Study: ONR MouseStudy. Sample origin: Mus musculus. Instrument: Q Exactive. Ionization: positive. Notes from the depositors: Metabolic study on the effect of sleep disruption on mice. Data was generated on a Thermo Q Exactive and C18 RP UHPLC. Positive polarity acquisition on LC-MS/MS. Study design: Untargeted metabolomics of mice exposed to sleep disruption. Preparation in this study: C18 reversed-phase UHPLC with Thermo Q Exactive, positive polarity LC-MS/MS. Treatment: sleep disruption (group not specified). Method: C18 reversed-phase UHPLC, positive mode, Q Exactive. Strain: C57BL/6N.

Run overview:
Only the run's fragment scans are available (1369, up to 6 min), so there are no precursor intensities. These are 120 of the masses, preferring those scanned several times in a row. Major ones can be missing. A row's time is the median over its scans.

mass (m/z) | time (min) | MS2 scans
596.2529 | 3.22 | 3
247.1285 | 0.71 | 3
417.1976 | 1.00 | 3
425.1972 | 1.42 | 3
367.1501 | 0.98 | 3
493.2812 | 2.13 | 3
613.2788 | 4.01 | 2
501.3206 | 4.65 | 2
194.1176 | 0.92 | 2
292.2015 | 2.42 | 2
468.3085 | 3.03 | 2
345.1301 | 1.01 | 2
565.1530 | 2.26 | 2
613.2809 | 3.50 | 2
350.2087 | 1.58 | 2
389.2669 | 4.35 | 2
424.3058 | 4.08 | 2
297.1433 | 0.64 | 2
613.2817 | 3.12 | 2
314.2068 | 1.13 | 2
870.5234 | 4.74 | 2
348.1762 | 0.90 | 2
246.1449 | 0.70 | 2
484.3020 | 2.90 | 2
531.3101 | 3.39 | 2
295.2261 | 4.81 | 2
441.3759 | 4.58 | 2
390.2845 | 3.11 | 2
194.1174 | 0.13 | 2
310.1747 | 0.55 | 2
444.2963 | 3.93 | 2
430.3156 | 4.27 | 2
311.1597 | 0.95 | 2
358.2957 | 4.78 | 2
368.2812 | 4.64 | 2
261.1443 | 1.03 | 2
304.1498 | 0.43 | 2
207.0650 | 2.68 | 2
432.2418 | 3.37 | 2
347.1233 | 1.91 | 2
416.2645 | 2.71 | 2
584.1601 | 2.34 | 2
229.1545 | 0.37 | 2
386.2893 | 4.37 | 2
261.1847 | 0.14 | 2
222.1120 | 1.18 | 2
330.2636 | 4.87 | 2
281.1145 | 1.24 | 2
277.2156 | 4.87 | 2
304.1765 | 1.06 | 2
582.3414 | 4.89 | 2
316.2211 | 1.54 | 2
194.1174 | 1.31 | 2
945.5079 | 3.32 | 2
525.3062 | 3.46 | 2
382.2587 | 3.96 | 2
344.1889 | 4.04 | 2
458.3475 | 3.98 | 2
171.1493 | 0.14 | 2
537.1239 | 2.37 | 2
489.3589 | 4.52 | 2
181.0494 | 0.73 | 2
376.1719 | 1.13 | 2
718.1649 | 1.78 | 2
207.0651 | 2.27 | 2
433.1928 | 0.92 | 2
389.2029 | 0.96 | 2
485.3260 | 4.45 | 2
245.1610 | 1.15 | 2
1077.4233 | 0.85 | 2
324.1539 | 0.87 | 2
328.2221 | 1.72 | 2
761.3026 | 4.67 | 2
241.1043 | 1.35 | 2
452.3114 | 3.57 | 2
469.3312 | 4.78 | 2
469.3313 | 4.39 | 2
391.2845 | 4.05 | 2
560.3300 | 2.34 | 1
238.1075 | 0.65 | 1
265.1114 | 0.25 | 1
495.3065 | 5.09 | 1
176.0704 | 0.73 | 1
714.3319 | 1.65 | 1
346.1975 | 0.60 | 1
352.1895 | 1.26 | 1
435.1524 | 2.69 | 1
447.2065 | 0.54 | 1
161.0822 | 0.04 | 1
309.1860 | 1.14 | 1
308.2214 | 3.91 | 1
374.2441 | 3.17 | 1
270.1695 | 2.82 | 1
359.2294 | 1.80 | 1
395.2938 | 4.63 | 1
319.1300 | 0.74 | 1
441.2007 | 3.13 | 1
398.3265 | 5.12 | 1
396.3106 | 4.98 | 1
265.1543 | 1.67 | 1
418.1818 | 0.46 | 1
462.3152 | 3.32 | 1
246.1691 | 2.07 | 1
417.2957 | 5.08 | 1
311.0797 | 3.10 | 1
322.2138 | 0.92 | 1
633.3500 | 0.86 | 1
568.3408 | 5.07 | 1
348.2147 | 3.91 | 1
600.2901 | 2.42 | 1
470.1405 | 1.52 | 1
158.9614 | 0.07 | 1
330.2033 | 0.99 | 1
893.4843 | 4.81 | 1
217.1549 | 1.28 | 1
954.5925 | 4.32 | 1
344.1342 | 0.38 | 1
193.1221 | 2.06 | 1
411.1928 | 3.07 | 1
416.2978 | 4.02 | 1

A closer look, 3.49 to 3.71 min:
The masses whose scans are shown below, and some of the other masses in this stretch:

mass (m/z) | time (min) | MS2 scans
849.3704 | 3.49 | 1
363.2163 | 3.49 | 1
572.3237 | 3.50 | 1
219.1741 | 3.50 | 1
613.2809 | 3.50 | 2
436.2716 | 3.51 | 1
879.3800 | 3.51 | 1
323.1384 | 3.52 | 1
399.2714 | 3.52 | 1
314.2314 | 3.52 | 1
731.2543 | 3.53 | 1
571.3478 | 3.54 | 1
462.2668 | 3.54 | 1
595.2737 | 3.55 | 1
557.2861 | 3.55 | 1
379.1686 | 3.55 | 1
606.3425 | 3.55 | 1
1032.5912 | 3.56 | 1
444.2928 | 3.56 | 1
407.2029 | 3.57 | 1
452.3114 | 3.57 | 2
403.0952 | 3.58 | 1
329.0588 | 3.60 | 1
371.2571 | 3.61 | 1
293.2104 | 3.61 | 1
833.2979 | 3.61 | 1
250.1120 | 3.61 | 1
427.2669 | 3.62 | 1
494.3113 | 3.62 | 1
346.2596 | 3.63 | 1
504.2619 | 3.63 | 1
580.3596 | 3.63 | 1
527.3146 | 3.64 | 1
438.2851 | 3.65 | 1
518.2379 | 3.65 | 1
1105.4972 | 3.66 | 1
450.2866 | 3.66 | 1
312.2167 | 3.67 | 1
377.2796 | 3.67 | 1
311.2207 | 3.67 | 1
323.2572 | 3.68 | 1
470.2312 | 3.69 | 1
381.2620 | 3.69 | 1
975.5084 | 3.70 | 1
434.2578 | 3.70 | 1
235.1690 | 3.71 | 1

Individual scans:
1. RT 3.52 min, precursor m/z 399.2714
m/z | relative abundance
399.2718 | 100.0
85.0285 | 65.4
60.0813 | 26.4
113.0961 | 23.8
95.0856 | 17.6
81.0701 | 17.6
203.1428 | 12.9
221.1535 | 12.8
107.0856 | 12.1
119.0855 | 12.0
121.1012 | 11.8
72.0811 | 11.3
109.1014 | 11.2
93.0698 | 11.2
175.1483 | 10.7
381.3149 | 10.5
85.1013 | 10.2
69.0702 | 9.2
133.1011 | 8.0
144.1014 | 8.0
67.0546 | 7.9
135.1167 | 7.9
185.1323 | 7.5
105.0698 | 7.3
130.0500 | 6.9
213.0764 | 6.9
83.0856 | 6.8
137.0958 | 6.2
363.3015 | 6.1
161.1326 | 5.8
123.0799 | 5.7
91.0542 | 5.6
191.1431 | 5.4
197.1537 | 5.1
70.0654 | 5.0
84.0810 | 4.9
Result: Tentative composition C22H39O6+. Another ion of the same compound would help confirm this. (p = 0.65).
Peaks: 399.2718 = precursor | 221.1535 = C14H21O2+ (loss of C8H18O4) | 213.0764 = C10H13O5+ (loss of C12H26O) | 203.1428 = C14H19O+ | 197.1537 = C12H21O2+ | 191.1431 = C13H19O+ | 185.1323 = C14H17+ | 175.1483 = C13H19+ | 161.1326 = C12H17+ | 137.0958 = C9H13O+ | 135.1167 = C10H15+ | 133.1011 = C10H13+ | 123.0799 = C8H11O+ | 121.1012 = C9H13+ | 119.0855 = C9H11+ | 113.0961 = C7H13O+ | 109.1014 = C8H13+ | 107.0856 = C8H11+ | 105.0698 = C8H9+ | 95.0856 = C7H11+ | 93.0698 = C7H9+ | 91.0542 = C7H7+ | 85.1013 = C6H13+ | 85.0285 = C4H5O2+ | 83.0856 = C6H11+ | 81.0701 = C6H9+ | 69.0702 = C5H9+ | 67.0546 = C5H7+

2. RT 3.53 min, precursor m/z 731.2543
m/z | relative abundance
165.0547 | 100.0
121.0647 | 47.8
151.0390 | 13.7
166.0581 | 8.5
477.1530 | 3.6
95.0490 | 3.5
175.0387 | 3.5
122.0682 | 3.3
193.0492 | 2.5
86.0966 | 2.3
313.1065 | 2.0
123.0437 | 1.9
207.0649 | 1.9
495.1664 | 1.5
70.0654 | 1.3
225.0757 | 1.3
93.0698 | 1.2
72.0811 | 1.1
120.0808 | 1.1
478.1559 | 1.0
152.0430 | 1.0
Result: Tentative composition C36H43O16+. (p = 0.69).
Peaks: 165.0547 = C9H9O3+ | 151.0390 = C8H7O3+ | 121.0647 = C8H9O+

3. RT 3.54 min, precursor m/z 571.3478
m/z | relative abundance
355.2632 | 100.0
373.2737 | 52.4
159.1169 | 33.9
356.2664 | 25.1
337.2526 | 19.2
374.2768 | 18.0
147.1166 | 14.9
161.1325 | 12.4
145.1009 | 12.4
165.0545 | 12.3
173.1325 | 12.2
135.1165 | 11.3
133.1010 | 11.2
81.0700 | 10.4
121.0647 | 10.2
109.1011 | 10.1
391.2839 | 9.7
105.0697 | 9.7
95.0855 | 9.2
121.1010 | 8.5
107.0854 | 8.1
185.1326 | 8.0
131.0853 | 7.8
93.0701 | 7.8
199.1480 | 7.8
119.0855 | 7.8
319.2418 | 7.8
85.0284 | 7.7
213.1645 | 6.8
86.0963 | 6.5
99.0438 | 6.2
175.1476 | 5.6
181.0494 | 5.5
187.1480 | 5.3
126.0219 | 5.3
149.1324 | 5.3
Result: Ion C30H51O10+, likely [M+H]+ of C30H50O10; structure open. (p = 0.97). Likely class: Steroids and steroid derivatives.
Structure candidates for C30H50O10 [M+H]+, most likely first: CC(CCC(=O)O)C1CCC2C3C(O)C(O)C4CC(OC5OC(CO)C(O)C(O)C5O)CCC4(C)C3CCC12C 10% | CC(CCC(=O)O)C1CCC2C3C(O)C(OC4OC(CO)C(O)C(O)C4O)C4CC(O)CCC4(C)C3CCC12C (in silico) 6% | something else 84%
Peaks: 391.2839 = C24H39O4+ (loss of C6H12O6) | 373.2737 = C24H37O3+ (loss of C6H14O7) | 213.1645 = C16H21+ | 199.1480 = C15H19+ | 187.1480 = C14H19+ | 185.1326 = C14H17+ | 181.0494 = C9H9O4+ | 175.1476 = C13H19+ | 173.1325 = C13H17+ | 165.0545 = C9H9O3+ | 161.1325 = C12H17+ | 159.1169 = C12H15+ | 149.1324 = C11H17+ | 147.1166 = C11H15+ | 145.1009 = C11H13+ | 135.1165 = C10H15+ | 133.1010 = C10H13+ | 131.0853 = C10H11+ | 121.1010 = C9H13+ | 121.0647 = C8H9O+ | 119.0855 = C9H11+ | 109.1011 = C8H13+ | 107.0854 = C8H11+ | 105.0697 = C8H9+ | 99.0438 = C5H7O2+ | 95.0855 = C7H11+ | 93.0701 = C7H9+ | 85.0284 = C4H5O2+ | 81.0700 = C6H9+

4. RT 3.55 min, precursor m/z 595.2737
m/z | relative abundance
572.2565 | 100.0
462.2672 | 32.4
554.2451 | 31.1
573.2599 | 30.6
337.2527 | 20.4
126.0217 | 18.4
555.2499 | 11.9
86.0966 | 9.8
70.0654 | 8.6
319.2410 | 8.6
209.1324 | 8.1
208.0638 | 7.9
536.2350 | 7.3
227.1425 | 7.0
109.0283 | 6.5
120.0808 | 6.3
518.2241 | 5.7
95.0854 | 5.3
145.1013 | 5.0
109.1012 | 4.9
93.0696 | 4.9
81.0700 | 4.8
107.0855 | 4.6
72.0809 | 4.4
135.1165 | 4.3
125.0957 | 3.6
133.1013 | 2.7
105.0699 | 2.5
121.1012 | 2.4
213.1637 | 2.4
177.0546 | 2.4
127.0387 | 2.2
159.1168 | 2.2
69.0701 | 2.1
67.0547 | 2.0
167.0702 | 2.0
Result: Tentative composition C26H47N2O9S2+. Another ion of the same compound would help confirm this. Some main peaks are unassigned, so the spectrum may be mixed.

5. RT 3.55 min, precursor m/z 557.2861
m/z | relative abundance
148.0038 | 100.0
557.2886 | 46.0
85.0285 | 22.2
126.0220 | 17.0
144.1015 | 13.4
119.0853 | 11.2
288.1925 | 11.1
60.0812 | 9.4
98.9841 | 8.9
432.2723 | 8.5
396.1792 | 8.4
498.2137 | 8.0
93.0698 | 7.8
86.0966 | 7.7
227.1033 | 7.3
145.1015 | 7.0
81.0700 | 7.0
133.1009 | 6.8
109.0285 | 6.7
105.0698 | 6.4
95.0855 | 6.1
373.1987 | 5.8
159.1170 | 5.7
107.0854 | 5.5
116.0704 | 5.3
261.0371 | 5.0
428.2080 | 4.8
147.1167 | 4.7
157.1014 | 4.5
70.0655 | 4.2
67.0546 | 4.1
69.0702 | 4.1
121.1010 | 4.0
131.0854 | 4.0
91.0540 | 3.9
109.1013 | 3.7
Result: Low-mass fragments fit 159.1170 C12H15+, 145.1015 C11H13+, 133.1009 C10H13+, 119.0853 C9H11+, 116.0704 C5H10NO2+, 107.0854 C8H11+, 105.0698 C8H9+, 95.0855 C7H11+, 93.0698 C7H9+, 86.0966 C5H12N+, 85.0285 C4H5O2+, 81.0700 C6H9+, 60.0812 C3H10N+. No confident formula. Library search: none.

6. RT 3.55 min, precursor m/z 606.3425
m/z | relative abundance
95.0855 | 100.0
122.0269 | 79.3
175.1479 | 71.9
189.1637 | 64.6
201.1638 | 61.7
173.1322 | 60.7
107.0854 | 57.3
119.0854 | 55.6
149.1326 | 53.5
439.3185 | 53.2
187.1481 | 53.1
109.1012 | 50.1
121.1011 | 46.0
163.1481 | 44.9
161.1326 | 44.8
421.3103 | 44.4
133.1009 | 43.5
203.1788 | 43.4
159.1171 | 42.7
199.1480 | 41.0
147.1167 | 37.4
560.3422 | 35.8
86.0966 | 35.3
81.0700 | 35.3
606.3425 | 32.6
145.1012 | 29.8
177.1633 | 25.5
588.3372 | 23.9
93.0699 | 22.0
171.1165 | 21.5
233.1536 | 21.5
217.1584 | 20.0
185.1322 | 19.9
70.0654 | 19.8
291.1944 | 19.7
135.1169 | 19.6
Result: Low-mass fragments fit 173.1322 C13H17+, 171.1165 C13H15+, 163.1481 C12H19+, 161.1326 C12H17+, 159.1171 C12H15+, 149.1326 C11H17+, 147.1167 C11H15+, 145.1012 C11H13+, 135.1169 C10H15+, 133.1009 C10H13+, 121.1011 C9H13+, 119.0854 C9H11+, 109.1012 C8H13+, 107.0854 C8H11+, 95.0855 C7H11+, 93.0699 C7H9+, 86.0966 C5H12N+, 81.0700 C6H9+, 70.0654 C4H8N+. Tentative formulas, best first: C29H53NO10P+ 0.09. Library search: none.

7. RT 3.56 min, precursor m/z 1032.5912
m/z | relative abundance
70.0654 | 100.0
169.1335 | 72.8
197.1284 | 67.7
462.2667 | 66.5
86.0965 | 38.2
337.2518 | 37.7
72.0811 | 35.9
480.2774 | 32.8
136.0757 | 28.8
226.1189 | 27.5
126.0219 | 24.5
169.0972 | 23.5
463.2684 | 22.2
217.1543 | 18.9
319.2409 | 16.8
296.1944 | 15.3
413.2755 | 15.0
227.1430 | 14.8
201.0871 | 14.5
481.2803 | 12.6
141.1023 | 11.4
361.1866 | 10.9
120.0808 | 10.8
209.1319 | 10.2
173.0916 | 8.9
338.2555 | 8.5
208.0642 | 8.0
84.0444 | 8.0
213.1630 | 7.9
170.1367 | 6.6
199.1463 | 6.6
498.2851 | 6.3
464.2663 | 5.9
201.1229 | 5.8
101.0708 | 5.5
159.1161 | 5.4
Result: The ion is C52H91N2O14S2+. The selected precursor is its M+1 isotope peak. (p = 0.94)

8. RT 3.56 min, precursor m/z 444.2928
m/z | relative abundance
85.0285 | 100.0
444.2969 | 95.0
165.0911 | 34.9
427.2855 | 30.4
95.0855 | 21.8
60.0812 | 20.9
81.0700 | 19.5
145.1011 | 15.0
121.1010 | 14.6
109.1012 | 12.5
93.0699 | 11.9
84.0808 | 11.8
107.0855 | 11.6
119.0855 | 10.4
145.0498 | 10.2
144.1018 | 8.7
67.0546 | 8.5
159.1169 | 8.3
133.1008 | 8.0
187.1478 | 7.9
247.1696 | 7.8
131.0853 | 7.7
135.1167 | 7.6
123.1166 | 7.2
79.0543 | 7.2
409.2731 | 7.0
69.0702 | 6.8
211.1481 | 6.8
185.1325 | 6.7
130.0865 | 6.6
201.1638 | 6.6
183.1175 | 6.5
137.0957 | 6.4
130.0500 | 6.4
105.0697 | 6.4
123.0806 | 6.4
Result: Ion C23H42NO7+, likely [M+H]+ of C23H41NO7; structure open. (p = 0.93).
Peaks: 444.2969 = precursor | 211.1481 = C16H19+ | 201.1638 = C15H21+ | 187.1478 = C14H19+ | 185.1325 = C14H17+ | 183.1175 = C14H15+ | 165.0911 = C10H13O2+ | 159.1169 = C12H15+ | 145.1011 = C11H13+ | 145.0498 = C6H9O4+ | 144.1018 = C7H14NO2+ | 137.0957 = C9H13O+ | 135.1167 = C10H15+ | 133.1008 = C10H13+ | 131.0853 = C10H11+ | 130.0865 = C6H12NO2+ | 130.0500 = C5H8NO3+ | 123.1166 = C9H15+ | 123.0806 = C8H11O+ | 121.1010 = C9H13+ | 119.0855 = C9H11+ | 109.1012 = C8H13+ | 107.0855 = C8H11+ | 105.0697 = C8H9+ | 95.0855 = C7H11+ | 93.0699 = C7H9+ | 85.0285 = C4H5O2+ | 84.0808 = C5H10N+ | 81.0700 = C6H9+ | 79.0543 = C6H7+ | 69.0702 = C5H9+ | 67.0546 = C5H7+ | 60.0812 = C3H10N+

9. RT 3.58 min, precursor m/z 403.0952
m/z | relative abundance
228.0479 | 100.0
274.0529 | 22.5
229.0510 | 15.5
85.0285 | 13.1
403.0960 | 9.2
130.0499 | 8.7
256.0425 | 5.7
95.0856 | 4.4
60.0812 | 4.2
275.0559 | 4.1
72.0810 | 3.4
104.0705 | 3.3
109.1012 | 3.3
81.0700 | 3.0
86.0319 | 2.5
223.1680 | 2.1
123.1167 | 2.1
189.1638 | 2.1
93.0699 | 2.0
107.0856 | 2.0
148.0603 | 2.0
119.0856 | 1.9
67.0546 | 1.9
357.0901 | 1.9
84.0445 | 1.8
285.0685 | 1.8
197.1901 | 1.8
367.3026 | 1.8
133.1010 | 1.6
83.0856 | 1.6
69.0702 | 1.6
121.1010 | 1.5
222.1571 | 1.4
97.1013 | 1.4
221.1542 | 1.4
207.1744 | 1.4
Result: Precursor loses C5H7NO3 to 274.0529. Tentative formulas, best first: C19H19N2O6S+ 0.67; C15H19N2O11+ 0.17. If right, neutral C19H18N2O6S, [M+H]+. If C19H19N2O6S+: fragments: 274.0529 C14H12NO3S+, 256.0425 C14H10NO2S+, 228.0479 C13H10NOS+, 130.0499 C5H8NO3+, 95.0856 C7H11+, 85.0285 C4H5O2+, 60.0812 C3H10N+. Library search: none.

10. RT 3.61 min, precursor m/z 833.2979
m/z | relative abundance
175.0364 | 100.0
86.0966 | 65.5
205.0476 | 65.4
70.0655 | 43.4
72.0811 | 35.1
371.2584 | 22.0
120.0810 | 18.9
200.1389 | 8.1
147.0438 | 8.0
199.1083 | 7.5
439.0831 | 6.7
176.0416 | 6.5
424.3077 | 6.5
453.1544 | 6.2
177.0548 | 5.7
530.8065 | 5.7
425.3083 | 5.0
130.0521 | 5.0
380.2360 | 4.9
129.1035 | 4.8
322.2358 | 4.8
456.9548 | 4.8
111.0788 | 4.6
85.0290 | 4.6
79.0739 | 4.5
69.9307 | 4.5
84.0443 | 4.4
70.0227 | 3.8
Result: Low-mass fragments fit 120.0810 C8H10N+, 86.0966 C5H12N+, 72.0811 C4H10N+, 70.0655 C4H8N+. No confident formula. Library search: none.

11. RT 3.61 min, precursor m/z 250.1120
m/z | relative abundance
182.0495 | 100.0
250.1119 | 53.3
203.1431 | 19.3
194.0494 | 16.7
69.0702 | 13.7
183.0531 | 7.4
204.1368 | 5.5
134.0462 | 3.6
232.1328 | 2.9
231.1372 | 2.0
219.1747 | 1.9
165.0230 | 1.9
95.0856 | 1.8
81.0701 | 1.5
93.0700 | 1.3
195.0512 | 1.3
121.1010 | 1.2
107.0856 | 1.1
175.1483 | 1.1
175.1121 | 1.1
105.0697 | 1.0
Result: [M+H]+ of C11H15N5S; best candidate, uncertain: N-(3-methylbut-2-enyl)-2-methylsulfanyl-7H-purin-6-amine, CSc1nc(NCC=C(C)C)c2[nH]cnc2n1. (p = 0.67). Likely class: Imidazopyrimidines.
Structure candidates for C11H15N5S [M+H]+, most likely first: N-(3-methylbut-2-enyl)-2-methylsulfanyl-7H-purin-6-amine, CSc1nc(NCC=C(C)C)c2[nH]cnc2n1 67% | something else 33%
Peaks: 250.1119 = precursor | 194.0494 = C7H8N5S+ (loss of C4H8) | 182.0495 = C6H8N5S+ (loss of C5H8) | 69.0702 = C5H9+ (loss of C6H7N5S)

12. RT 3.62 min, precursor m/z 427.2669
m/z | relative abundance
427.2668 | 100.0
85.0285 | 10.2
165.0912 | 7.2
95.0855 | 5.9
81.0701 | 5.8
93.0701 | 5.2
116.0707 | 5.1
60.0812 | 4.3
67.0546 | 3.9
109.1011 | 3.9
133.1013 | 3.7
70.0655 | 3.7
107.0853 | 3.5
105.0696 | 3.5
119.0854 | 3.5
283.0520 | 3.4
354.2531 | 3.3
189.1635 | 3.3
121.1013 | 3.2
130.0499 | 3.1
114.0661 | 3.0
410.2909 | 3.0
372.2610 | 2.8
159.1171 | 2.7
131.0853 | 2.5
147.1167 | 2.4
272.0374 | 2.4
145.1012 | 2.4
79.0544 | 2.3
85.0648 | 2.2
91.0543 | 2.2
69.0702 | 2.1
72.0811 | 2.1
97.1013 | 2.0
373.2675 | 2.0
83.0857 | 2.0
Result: Low-mass fragments fit 159.1171 C12H15+, 147.1167 C11H15+, 145.1012 C11H13+, 133.1013 C10H13+, 131.0853 C10H11+, 130.0499 C5H8NO3+, 121.1013 C9H13+, 119.0854 C9H11+, 116.0707 C5H10NO2+, 109.1011 C8H13+, 107.0853 C8H11+, 105.0696 C8H9+, 97.1013 C7H13+, 95.0855 C7H11+, 93.0701 C7H9+, 91.0543 C7H7+, 85.0285 C4H5O2+, 83.0857 C6H11+, 81.0701 C6H9+, 79.0544 C6H7+, 72.0811 C4H10N+, 70.0655 C4H8N+, 69.0702 C5H9+, 67.0546 C5H7+, 60.0812 C3H10N+. No confident formula. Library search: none.

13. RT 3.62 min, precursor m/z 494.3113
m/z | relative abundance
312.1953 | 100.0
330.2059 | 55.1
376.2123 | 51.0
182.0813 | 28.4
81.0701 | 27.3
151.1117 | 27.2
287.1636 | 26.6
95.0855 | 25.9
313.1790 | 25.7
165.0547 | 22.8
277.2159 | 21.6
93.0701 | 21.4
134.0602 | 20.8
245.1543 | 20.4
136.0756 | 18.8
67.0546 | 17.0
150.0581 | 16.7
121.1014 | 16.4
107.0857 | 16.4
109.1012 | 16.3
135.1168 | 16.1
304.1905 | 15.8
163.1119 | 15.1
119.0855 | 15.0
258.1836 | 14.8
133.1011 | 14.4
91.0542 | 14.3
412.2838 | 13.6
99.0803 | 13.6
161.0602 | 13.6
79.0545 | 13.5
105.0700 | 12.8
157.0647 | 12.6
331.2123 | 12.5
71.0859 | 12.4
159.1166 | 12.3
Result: Ion C27H44NO7+, likely [M+H]+ of C27H43NO7; structure open. (p = 0.71).
Peaks: 412.2838 = C26H38NO3+ | 376.2123 = C21H30NO5+ (loss of C6H14O2) | 331.2123 = C17H31O6+ (loss of C10H13NO) | 330.2059 = C20H28NO3+ (loss of C7H16O4) | 304.1905 = C18H26NO3+ (loss of C9H18O4) | 287.1636 = C18H23O3+ | 277.2159 = C18H29O2+ | 258.1836 = C17H24NO+ | 245.1543 = C16H21O2+ | 182.0813 = C9H12NO3+ | 165.0547 = C9H9O3+ | 163.1119 = C11H15O+ | 161.0602 = C10H9O2+ | 159.1166 = C12H15+ | 157.0647 = C11H9O+ | 151.1117 = C10H15O+ | 136.0756 = C8H10NO+ | 135.1168 = C10H15+ | 134.0602 = C8H8NO+ | 133.1011 = C10H13+ | 121.1014 = C9H13+ | 119.0855 = C9H11+ | 109.1012 = C8H13+ | 107.0857 = C8H11+ | 105.0700 = C8H9+ | 99.0803 = C6H11O+ | 95.0855 = C7H11+ | 93.0701 = C7H9+ | 91.0542 = C7H7+ | 81.0701 = C6H9+ | 79.0545 = C6H7+ | 71.0859 = C5H11+ | 67.0546 = C5H7+

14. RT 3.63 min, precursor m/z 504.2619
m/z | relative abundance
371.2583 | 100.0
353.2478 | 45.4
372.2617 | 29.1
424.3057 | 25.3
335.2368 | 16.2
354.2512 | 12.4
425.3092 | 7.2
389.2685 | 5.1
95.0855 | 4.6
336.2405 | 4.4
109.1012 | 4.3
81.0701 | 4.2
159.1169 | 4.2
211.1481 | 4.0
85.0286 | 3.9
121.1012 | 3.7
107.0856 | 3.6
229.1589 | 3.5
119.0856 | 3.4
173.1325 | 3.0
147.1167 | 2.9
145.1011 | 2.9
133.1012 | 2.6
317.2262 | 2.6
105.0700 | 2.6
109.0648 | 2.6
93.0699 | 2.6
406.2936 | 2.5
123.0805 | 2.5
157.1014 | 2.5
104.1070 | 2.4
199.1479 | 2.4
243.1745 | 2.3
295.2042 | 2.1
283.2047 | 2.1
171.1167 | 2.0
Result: Tentative composition C24H42NO8S+.

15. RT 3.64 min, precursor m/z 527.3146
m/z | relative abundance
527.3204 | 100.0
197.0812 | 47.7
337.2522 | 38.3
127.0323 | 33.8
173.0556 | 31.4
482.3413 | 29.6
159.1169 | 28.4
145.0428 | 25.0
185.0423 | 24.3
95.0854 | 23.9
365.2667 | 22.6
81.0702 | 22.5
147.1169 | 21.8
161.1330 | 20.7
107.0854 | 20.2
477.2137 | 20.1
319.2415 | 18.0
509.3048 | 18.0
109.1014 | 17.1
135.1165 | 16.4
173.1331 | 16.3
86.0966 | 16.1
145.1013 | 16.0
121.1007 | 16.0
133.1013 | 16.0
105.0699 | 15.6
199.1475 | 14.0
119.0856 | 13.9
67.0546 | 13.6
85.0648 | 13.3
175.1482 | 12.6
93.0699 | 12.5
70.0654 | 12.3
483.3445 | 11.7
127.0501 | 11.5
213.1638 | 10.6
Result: Precursor loses H2O to 509.3048. Tentative formulas, best first: C27H47N2O6S+ 0.57. If right, neutral C27H46N2O6S, [M+H]+. If C27H47N2O6S+: fragments: 509.3048 C27H45N2O5S+, 213.1638 C16H21+, 199.1475 C15H19+, 197.0812 C10H13O4+, 185.0423 C12H9S+, 175.1482 C13H19+, 173.1331 C13H17+, 173.0556 C6H9N2O4+, 161.1330 C12H17+, 159.1169 C12H15+, 147.1169 C11H15+, 145.1013 C11H13+, 145.0428 C5H9N2OS+, 135.1165 C10H15+, 133.1013 C10H13+, 127.0501 C5H7N2O2+, 127.0323 C5H7N2S+, 121.1007 C9H13+, 119.0856 C9H11+, 109.1014 C8H13+, 107.0854 C8H11+, 105.0699 C8H9+, 95.0854 C7H11+, 93.0699 C7H9+, 86.0966 C5H12N+, 85.0648 C5H9O+, 81.0702 C6H9+, 70.0654 C4H8N+, 67.0546 C5H7+. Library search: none.

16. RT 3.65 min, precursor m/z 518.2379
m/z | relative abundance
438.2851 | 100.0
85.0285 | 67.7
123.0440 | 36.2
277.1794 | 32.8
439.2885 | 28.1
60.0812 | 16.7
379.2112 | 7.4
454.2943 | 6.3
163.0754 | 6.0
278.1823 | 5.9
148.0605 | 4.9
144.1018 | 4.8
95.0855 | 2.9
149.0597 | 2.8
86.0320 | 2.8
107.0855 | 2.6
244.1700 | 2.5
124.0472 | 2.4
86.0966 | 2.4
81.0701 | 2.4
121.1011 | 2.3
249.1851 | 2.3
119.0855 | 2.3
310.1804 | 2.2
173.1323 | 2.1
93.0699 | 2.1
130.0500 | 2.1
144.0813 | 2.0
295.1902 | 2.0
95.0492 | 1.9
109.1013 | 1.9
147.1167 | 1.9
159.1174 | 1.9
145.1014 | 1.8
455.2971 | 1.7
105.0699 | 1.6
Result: Ion C24H40NO9S+, likely [M+H]+ of C24H39NO9S; structure open. A better scan would help confirm this. (p = 0.71).
Structure candidates for C24H39NO9S [M+H]+, most likely first: C[N+](C)(C)CC(CC(=O)[O-])OC(=O)CCCCCCCCCCc1cc(O)cc(OS(=O)(=O)O)c1 (in silico) 12% | something else 88%
Peaks: 438.2851 = C24H40NO6+ (loss of SO3) | 379.2112 = C21H31O6+ (loss of C3H9NO3S) | 277.1794 = C17H25O3+ | 163.0754 = C10H11O2+ | 148.0605 = C5H10NO4+ | 144.1018 = C7H14NO2+ | 123.0440 = C7H7O2+ | 85.0285 = C4H5O2+ | 60.0812 = C3H10N+

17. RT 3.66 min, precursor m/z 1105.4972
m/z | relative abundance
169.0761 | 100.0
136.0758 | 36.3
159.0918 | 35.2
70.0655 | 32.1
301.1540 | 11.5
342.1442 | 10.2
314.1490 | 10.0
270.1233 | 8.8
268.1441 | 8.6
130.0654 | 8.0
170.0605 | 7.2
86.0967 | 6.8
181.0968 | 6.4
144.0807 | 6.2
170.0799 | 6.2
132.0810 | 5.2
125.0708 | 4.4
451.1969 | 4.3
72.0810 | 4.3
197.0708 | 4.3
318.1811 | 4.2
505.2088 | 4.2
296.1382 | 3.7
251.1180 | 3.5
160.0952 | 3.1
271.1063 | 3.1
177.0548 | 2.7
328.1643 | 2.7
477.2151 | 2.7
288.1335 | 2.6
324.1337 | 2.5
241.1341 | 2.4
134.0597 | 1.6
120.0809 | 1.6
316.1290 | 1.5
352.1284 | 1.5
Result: Low-mass fragments fit 159.0918 C10H11N2+, 144.0807 C10H10N+, 132.0810 C9H10N+, 130.0654 C9H8N+, 86.0967 C5H12N+, 70.0655 C4H8N+. No confident formula. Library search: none.

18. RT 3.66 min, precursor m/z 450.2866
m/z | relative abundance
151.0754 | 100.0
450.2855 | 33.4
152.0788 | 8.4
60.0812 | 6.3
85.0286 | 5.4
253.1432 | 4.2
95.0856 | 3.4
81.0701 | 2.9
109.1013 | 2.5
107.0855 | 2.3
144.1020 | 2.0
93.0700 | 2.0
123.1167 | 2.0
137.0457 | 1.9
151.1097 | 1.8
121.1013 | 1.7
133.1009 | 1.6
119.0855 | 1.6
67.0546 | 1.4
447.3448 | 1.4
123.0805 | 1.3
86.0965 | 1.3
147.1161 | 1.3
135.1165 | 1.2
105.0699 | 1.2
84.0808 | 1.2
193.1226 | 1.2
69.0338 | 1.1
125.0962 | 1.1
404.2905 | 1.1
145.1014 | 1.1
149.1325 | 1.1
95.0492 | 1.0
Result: Tentative composition C25H40NO6+. (p = 0.58).
Peaks: 450.2855 = precursor | 253.1432 = C14H21O4+ (loss of C11H19NO2) | 151.0754 = C9H11O2+ | 85.0286 = C4H5O2+ | 60.0812 = C3H10N+

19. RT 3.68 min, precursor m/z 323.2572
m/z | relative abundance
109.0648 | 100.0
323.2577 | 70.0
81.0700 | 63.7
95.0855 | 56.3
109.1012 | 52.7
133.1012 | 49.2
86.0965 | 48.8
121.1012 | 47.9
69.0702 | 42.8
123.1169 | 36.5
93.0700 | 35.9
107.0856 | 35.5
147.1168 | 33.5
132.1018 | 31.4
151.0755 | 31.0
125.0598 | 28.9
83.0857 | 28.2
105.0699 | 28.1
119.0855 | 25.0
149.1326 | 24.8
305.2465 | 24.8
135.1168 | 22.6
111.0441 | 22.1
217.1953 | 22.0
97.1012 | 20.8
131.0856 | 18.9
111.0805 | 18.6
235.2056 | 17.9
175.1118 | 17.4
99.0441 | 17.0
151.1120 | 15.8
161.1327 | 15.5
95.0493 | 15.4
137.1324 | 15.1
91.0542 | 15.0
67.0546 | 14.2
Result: Precursor loses H2O to 305.2465. Low-mass fragments fit 161.1327 C12H17+, 151.1120 C10H15O+, 149.1326 C11H17+, 147.1168 C11H15+, 137.1324 C10H17+, 135.1168 C10H15+, 133.1012 C10H13+, 123.1169 C9H15+, 121.1012 C9H13+, 119.0855 C9H11+, 109.1012 C8H13+, 107.0856 C8H11+, 105.0699 C8H9+, 97.1012 C7H13+, 95.0855 C7H11+, 93.0700 C7H9+, 91.0542 C7H7+, 86.0965 C5H12N+, 83.0857 C6H11+, 81.0700 C6H9+, 69.0702 C5H9+, 67.0546 C5H7+. No confident formula. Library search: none.

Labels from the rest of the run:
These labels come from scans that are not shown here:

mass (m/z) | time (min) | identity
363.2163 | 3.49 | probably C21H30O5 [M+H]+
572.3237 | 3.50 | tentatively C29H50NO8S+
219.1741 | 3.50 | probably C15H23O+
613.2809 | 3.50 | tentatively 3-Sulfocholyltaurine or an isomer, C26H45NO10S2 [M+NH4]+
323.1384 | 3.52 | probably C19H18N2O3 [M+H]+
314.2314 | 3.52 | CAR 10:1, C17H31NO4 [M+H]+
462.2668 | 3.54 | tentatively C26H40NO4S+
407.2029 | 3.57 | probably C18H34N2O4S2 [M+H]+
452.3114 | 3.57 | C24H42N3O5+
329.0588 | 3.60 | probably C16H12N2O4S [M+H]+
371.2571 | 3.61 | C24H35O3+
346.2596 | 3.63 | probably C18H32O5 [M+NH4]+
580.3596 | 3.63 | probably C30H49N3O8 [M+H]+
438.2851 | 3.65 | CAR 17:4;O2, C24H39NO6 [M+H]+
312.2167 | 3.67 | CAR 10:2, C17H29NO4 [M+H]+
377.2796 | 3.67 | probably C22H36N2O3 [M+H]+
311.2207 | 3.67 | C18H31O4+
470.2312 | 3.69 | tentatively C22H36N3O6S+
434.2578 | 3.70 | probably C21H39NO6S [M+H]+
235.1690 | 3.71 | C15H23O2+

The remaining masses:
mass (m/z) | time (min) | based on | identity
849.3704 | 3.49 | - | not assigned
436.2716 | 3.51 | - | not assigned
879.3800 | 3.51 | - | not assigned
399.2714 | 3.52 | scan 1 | tentatively C22H39O6+
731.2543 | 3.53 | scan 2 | tentatively C36H43O16+
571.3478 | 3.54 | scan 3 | probably C30H50O10 [M+H]+
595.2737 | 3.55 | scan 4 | tentatively C26H47N2O9S2+ (the spectrum may be mixed)
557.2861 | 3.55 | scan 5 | not assigned
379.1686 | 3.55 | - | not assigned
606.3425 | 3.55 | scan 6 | not assigned
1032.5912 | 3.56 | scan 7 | perhaps an isotope peak of C52H91N2O14S2+
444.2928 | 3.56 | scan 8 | probably C23H41NO7 [M+H]+
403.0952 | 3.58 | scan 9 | not assigned
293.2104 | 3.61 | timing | probably [M+H-2H2O]+ of the molecule that gives 346.2596 (C18H32O5)
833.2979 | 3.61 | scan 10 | not assigned
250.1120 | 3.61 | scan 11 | tentatively N-(3-methylbut-2-enyl)-2-methylsulfanyl-7H-purin-6-amine, C11H15N5S [M+H]+
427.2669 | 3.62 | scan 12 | not assigned
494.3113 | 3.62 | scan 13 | probably C27H43NO7 [M+H]+
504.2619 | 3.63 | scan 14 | tentatively C24H42NO8S+
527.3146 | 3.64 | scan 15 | not assigned
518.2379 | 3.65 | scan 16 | probably C24H39NO9S [M+H]+
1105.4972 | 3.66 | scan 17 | not assigned
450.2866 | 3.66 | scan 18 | tentatively C25H40NO6+
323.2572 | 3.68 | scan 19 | not assigned
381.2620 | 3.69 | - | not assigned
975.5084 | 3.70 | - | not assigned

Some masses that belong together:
- At 3.63 min, 2 masses probably come from one molecule, C18H32O5: 346.2596 [M+NH4]+ and 293.2104 [M+H-2H2O]+.